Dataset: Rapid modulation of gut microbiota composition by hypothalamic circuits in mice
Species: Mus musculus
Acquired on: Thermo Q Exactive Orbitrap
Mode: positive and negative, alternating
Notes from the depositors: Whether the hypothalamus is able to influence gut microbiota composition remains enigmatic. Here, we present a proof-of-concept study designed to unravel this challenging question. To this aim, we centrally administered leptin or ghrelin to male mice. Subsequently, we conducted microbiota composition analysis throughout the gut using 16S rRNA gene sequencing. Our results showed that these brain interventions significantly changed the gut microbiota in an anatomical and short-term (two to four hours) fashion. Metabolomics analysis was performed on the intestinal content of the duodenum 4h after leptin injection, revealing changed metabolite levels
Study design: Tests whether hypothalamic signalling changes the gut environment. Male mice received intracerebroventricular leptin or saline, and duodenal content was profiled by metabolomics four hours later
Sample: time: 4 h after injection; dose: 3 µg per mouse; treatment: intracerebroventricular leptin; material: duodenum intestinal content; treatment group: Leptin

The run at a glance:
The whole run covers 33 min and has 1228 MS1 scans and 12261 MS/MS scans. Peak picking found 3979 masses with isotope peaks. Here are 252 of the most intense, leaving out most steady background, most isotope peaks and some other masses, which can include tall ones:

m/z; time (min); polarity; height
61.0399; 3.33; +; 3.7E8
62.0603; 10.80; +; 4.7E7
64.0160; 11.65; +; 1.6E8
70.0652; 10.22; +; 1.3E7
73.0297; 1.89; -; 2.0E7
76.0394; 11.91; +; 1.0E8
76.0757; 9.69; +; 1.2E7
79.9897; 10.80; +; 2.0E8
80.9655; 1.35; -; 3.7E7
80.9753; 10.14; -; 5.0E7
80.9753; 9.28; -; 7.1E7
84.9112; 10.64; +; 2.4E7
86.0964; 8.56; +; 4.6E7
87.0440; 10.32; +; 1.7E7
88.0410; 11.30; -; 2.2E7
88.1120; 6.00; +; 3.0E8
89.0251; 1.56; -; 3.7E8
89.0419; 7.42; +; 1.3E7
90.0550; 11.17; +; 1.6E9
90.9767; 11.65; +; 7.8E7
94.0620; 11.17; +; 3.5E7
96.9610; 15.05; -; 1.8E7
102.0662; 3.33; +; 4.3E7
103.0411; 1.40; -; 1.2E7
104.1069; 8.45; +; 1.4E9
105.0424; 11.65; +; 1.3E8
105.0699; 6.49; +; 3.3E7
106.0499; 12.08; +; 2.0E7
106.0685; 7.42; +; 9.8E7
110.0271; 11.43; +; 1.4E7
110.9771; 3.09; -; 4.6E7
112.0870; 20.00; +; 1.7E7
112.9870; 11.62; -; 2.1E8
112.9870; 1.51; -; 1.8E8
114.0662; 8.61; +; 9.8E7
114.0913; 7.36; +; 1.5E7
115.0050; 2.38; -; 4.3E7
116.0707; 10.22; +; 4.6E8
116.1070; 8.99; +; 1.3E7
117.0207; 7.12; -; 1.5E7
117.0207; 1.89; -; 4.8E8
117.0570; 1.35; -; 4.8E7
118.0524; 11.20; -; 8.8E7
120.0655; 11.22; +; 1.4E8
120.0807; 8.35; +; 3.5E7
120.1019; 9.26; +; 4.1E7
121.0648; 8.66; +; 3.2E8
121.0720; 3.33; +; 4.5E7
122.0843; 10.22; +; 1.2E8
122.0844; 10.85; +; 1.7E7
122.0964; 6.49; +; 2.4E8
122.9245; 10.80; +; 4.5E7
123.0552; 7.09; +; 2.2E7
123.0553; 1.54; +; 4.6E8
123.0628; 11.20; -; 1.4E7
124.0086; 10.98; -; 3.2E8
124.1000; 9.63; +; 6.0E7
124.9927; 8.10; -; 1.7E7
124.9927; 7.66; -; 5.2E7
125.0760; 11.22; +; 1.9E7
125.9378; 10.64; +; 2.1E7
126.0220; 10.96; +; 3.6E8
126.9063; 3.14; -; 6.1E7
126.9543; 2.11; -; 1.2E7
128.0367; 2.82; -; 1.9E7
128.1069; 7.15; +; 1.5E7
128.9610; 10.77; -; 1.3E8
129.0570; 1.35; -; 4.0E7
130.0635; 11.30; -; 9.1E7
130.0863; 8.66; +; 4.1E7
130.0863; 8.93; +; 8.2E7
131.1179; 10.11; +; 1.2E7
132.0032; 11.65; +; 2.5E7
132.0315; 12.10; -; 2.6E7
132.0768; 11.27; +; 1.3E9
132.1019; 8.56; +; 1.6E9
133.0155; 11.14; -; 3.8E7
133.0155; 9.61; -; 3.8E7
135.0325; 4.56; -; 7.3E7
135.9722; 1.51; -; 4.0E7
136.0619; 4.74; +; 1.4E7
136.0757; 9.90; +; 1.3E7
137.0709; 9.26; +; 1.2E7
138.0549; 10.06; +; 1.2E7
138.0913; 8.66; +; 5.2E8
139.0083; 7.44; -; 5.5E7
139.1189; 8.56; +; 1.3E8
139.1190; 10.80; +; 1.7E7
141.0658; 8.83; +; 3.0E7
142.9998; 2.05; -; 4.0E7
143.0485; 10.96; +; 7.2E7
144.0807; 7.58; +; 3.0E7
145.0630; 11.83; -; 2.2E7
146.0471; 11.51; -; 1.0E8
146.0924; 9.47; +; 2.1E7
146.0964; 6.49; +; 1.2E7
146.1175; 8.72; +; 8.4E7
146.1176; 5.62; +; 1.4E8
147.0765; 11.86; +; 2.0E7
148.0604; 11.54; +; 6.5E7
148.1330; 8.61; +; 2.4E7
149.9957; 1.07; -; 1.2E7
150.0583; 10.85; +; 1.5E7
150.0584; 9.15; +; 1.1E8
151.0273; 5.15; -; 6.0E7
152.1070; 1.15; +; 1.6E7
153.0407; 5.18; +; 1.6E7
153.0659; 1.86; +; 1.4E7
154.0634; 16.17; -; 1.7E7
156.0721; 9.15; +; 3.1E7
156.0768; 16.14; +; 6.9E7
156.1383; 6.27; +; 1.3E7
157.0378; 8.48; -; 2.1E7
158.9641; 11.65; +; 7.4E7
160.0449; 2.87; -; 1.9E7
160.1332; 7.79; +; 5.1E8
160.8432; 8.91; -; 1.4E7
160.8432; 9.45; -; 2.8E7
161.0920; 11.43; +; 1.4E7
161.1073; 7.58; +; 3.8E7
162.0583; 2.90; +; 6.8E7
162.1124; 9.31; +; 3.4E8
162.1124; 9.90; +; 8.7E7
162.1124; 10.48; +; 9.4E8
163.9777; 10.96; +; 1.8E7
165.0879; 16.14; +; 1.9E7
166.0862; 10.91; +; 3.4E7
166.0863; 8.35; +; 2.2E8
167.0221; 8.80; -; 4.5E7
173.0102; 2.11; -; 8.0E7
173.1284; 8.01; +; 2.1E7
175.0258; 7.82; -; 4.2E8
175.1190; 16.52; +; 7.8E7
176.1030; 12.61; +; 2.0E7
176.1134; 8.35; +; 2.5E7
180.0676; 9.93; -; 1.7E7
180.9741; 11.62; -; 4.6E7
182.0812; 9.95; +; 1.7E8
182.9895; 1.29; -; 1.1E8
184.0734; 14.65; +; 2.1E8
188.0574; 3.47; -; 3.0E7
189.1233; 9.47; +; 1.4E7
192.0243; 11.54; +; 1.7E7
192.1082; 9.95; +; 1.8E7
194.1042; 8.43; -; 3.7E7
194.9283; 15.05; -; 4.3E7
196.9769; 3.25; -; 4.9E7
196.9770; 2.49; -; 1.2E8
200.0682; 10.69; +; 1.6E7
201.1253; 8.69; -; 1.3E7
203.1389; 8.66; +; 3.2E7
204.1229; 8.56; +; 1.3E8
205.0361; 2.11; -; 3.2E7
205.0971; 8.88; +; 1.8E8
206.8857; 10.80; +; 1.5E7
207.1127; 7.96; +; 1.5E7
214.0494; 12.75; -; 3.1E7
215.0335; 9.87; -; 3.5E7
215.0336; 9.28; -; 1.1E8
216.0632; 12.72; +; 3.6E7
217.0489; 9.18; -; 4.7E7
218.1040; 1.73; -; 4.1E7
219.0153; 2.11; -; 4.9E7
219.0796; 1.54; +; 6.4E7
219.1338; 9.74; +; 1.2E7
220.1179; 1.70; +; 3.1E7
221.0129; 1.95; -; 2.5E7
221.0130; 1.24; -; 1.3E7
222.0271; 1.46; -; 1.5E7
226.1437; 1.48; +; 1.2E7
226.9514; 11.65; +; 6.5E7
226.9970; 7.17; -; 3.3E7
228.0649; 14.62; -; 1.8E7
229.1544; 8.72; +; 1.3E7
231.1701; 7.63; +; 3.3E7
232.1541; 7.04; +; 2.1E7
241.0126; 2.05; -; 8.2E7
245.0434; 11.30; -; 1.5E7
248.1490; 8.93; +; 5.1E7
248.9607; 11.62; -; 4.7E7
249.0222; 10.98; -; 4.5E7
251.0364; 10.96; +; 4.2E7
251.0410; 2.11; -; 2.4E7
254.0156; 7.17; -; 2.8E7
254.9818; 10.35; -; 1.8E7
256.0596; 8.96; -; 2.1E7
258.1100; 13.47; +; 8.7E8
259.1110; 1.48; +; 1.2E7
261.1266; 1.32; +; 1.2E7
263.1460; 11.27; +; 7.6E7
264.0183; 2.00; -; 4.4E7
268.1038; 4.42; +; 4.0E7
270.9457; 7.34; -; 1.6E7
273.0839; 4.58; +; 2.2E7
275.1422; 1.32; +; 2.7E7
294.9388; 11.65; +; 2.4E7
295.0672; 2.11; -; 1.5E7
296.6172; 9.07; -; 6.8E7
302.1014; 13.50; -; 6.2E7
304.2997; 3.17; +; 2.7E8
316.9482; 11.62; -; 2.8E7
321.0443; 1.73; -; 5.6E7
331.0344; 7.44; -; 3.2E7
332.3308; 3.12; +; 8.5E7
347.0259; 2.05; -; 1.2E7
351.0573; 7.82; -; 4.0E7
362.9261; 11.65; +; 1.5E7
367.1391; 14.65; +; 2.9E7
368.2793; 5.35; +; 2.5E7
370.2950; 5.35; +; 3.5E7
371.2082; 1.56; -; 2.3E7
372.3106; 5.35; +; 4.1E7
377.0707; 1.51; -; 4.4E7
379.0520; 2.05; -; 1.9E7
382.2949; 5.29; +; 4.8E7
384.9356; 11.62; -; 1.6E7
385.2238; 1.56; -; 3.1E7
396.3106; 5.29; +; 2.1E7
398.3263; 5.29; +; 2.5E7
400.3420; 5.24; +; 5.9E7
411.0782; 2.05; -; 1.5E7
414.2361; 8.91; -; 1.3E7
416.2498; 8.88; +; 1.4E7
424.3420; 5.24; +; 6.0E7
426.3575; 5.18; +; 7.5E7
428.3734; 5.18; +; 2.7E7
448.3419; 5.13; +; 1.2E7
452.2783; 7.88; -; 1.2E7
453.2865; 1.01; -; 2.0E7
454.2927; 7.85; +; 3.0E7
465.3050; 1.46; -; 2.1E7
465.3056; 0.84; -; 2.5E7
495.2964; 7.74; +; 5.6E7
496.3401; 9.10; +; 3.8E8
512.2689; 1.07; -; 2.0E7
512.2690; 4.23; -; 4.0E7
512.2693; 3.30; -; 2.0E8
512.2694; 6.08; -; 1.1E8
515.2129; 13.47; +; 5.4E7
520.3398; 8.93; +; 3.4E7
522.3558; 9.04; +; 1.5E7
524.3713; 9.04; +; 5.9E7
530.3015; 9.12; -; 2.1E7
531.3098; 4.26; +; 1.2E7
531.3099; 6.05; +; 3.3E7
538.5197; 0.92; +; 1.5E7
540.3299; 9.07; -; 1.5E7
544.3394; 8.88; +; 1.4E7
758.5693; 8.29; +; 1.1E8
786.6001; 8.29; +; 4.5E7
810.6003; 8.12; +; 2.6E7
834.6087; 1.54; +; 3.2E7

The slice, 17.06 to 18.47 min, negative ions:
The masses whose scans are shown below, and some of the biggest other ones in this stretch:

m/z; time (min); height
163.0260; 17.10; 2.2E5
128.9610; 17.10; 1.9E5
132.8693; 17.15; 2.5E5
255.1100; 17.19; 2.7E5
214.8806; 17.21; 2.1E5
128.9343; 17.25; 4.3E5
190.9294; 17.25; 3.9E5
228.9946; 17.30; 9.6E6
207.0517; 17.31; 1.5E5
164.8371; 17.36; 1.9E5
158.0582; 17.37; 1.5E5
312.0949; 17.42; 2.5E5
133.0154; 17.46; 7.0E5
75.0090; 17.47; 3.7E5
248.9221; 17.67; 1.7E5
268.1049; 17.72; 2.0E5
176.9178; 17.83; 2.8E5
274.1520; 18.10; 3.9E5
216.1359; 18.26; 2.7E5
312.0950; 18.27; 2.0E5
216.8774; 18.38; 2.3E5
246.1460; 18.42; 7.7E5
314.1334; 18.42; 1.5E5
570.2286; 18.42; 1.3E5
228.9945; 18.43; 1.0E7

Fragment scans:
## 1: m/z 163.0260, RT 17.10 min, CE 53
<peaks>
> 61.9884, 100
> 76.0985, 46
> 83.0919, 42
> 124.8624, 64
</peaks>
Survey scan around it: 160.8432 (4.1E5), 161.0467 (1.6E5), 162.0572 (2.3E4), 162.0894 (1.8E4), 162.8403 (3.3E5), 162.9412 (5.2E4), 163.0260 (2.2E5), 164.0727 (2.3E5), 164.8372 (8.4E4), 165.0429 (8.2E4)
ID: Best ion formula, uncertain: C6H3N4O2-. Some main peaks are unassigned, so the spectrum may be mixed. The spectrum may be mixed.

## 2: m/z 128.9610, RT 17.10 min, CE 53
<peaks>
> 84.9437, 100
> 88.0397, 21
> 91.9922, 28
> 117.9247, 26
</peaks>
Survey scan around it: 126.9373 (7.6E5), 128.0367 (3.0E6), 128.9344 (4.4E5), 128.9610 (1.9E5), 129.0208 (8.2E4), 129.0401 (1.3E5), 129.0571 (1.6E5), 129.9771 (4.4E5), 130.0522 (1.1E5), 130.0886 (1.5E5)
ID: Reads as inorganic or metal-containing ion. This scan alone may not settle the call. (p = 0.78) The spectrum may be mixed.

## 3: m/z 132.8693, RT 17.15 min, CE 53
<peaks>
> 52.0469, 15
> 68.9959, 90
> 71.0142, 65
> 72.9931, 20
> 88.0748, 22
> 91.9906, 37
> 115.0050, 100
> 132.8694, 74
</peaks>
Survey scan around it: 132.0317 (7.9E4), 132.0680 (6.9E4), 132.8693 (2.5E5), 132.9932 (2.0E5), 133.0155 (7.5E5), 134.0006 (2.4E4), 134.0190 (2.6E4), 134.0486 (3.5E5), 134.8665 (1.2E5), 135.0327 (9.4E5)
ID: No confident formula. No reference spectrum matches. The spectrum may be mixed.

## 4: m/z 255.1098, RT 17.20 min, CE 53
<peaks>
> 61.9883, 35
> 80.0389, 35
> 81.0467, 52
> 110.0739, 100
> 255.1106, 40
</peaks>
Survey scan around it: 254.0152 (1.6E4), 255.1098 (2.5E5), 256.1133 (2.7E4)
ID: Best ion formula, uncertain: C10H15N4O4-. (p = 0.73). Likely class: Carboxylic acids and derivatives.
Peak assignments: 255.1106 = precursor; 81.0467 = C4H5N2-; 80.0389 = C4H4N2-•

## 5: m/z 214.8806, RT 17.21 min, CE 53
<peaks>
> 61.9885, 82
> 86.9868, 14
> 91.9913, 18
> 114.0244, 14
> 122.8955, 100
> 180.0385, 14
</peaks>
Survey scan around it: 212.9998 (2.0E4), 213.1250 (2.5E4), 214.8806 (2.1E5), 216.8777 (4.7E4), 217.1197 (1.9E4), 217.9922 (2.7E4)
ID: Reads as inorganic or metal-containing ion. This scan alone may not settle the call. (p = 0.77)

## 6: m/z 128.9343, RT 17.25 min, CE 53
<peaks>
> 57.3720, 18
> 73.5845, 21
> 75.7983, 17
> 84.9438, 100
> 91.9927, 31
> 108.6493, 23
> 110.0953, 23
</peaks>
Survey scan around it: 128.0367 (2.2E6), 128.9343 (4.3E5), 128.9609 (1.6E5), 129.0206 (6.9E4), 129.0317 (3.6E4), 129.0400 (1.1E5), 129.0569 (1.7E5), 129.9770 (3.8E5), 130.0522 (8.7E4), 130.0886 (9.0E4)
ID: Reads as inorganic or metal-containing ion. This scan alone may not settle the call. (p = 0.78) The spectrum may be mixed.

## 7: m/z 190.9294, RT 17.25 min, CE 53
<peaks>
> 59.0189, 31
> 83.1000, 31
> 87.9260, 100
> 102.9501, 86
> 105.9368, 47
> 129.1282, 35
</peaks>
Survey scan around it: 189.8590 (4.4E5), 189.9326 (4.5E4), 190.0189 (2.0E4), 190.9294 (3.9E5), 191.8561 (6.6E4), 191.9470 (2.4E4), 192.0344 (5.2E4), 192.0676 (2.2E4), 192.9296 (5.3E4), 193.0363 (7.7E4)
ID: Reads as inorganic or metal-containing ion. (p = 0.65)

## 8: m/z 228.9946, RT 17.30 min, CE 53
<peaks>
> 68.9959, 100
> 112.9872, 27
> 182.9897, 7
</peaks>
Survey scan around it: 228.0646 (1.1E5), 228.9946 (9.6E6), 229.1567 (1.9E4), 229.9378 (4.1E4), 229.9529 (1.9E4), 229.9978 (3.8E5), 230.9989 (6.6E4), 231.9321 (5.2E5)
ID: Best ion formula, uncertain: C4H3F6O4-. (p = 0.84).
Peak assignments: 182.9897 = C3HF6O2- (loss of CH2O2); 68.9959 = CF3-

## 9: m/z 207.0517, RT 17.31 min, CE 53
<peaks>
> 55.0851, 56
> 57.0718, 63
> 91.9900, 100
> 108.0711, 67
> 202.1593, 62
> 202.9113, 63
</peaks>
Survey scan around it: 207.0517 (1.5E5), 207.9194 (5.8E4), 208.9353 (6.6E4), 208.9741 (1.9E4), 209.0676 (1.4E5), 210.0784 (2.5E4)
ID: Best ion formula, uncertain: C7H11O7-. This scan alone may not settle the call. Some main peaks are unassigned, so the spectrum may be mixed.

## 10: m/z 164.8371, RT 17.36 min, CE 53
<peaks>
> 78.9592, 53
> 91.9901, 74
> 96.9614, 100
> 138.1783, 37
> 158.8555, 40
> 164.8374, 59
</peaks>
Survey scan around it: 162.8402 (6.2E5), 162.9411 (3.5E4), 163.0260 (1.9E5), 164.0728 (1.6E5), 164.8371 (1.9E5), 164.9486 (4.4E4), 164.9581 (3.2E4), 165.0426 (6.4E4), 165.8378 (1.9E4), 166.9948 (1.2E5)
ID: Reads as inorganic or metal-containing ion. (p = 0.65)

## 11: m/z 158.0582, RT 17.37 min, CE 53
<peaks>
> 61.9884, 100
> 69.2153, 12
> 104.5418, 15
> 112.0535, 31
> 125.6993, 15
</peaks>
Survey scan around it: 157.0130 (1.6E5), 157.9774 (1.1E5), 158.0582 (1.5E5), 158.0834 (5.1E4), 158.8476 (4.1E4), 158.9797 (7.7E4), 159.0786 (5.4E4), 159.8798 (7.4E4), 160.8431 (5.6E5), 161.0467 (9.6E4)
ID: Best ion formula, uncertain: C3H13NO4P-. This scan alone may not settle the call. The spectrum may be mixed.

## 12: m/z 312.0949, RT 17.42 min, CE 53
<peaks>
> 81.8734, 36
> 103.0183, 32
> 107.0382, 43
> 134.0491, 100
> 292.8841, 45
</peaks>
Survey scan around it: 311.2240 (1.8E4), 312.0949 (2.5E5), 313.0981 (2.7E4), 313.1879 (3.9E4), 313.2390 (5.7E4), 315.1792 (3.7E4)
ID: Best ion formula, uncertain: C11H14N5O6-. (p = 0.52).
Peak assignments: 134.0491 = C7H6N2O-•; 107.0382 = C6H5NO-•

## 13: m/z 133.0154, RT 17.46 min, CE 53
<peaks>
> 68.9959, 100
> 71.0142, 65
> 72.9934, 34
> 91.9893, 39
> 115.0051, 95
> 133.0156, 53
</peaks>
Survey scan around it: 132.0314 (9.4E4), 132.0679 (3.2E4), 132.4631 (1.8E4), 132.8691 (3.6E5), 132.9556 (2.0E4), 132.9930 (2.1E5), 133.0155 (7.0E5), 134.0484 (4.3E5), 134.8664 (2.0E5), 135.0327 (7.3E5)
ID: Best ion formula, uncertain: C5HN4O-. This scan alone may not settle the call. Some main peaks are unassigned, so the spectrum may be mixed.

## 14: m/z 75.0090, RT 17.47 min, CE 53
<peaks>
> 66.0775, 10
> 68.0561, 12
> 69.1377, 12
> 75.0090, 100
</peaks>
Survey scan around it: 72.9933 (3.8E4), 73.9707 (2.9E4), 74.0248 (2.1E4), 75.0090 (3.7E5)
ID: Composition C2H3O3-; not identified further.

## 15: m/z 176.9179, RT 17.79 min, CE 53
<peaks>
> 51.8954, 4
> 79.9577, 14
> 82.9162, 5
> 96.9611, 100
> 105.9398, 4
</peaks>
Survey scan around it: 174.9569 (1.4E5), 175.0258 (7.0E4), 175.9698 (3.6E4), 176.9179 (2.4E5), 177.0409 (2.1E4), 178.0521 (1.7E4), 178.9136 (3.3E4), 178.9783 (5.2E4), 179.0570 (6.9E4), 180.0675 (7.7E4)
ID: Reads as inorganic or metal-containing ion. (p = 0.65)

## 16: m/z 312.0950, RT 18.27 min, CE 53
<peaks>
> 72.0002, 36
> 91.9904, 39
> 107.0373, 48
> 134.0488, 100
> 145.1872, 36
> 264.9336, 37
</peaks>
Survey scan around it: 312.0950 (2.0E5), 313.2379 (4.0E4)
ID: [M+HCOO]- of C10H13N5O4; best candidate, uncertain: Adenosine, Nc1ncnc2c1ncn2C1OC(CO)C(O)C1O. (p = 0.65).
Structure candidates for C10H13N5O4 [M+HCOO]-, most likely first: 0.65 Adenosine, Nc1ncnc2c1ncn2C1OC(CO)C(O)C1O; 0.35 not listed
Peak assignments: 134.0488 = C7H6N2O-•; 107.0373 = C4H3N4-

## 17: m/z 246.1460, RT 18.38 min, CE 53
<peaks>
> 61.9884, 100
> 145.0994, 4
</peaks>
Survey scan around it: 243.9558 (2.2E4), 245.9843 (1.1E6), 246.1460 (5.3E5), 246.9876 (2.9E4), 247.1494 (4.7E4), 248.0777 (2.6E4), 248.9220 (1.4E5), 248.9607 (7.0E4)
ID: Best ion formula, uncertain: C10H20N3O4-. (p = 0.88) The spectrum may be mixed.
Peak assignments: 145.0994 = C6H13N2O2-

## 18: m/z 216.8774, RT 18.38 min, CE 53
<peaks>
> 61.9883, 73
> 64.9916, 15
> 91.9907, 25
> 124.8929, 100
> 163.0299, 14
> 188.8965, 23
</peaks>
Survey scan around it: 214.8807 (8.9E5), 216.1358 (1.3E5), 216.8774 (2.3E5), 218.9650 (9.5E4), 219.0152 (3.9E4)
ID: Reads as inorganic or metal-containing ion. (p = 0.80)

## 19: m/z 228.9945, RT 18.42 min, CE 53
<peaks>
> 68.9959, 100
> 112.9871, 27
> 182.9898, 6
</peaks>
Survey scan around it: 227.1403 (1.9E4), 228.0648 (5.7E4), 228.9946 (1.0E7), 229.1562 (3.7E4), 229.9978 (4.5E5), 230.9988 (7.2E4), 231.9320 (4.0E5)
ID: Best ion formula, uncertain: C4H3F6O4-. (p = 0.84).
Peak assignments: 182.9898 = C3HF6O2- (loss of CH2O2); 68.9959 = CF3-

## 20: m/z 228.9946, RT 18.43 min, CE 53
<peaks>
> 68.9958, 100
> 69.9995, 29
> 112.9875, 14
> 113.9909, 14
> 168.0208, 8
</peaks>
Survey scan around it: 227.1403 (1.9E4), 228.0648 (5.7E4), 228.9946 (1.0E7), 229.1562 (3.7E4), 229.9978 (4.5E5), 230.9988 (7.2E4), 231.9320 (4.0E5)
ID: Best ion formula, uncertain: C4H3F6O4-. This scan alone may not settle the call. (p = 0.83).
Peak assignments: 68.9958 = CF3-

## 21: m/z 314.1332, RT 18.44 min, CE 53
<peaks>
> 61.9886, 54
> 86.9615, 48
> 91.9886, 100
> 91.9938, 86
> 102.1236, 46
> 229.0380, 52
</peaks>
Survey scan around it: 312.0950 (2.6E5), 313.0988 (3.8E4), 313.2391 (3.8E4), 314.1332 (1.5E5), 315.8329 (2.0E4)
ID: Best ion formula, uncertain: C11H21N3NaO6-. Another ion of the same compound would help confirm this. Some main peaks are unassigned, so the spectrum may be mixed.

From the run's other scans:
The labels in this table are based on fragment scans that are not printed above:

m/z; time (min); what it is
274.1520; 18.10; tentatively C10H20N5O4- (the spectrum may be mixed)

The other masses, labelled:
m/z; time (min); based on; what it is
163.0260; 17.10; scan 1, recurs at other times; tentatively C6H3N4O2- (the spectrum may be mixed) (perhaps background, or a peak's tail)
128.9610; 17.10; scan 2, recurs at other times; probably an inorganic or metal-containing ion (perhaps background, or a peak's tail)
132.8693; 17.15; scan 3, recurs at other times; unknown (perhaps background, or a peak's tail)
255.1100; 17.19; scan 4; tentatively C10H15N4O4-
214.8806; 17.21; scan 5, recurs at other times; probably an inorganic or metal-containing ion (perhaps background, or a peak's tail)
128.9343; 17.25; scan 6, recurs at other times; probably an inorganic or metal-containing ion (perhaps background, or a peak's tail)
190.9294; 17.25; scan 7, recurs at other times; probably an inorganic or metal-containing ion (perhaps background, or a peak's tail)
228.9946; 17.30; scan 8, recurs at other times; tentatively C4H3F6O4- (perhaps background, or a peak's tail)
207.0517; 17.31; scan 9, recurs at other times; tentatively C7H11O7- (the spectrum may be mixed) (perhaps background, or a peak's tail)
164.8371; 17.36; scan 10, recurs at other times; probably an inorganic or metal-containing ion (perhaps background, or a peak's tail)
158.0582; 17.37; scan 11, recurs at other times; tentatively C3H13NO4P- (the spectrum may be mixed) (perhaps background, or a peak's tail)
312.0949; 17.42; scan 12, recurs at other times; tentatively C11H14N5O6- (perhaps background, or a peak's tail)
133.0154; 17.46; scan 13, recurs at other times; tentatively C5HN4O- (the spectrum may be mixed) (perhaps background, or a peak's tail)
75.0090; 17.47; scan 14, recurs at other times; probably C2H3O3- (perhaps background, or a peak's tail)
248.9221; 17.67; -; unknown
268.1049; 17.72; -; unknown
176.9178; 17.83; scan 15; probably an inorganic or metal-containing ion
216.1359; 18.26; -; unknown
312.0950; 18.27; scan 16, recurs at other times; tentatively Adenosine, C10H13N5O4 [M+HCOO]- (perhaps background, or a peak's tail)
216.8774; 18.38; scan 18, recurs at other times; probably an inorganic or metal-containing ion (perhaps background, or a peak's tail)
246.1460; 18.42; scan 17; tentatively C10H20N3O4- (the spectrum may be mixed)
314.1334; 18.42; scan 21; tentatively C11H21N3NaO6- (the spectrum may be mixed)
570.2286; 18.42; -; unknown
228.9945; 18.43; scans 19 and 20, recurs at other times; tentatively C4H3F6O4- (perhaps background, or a peak's tail)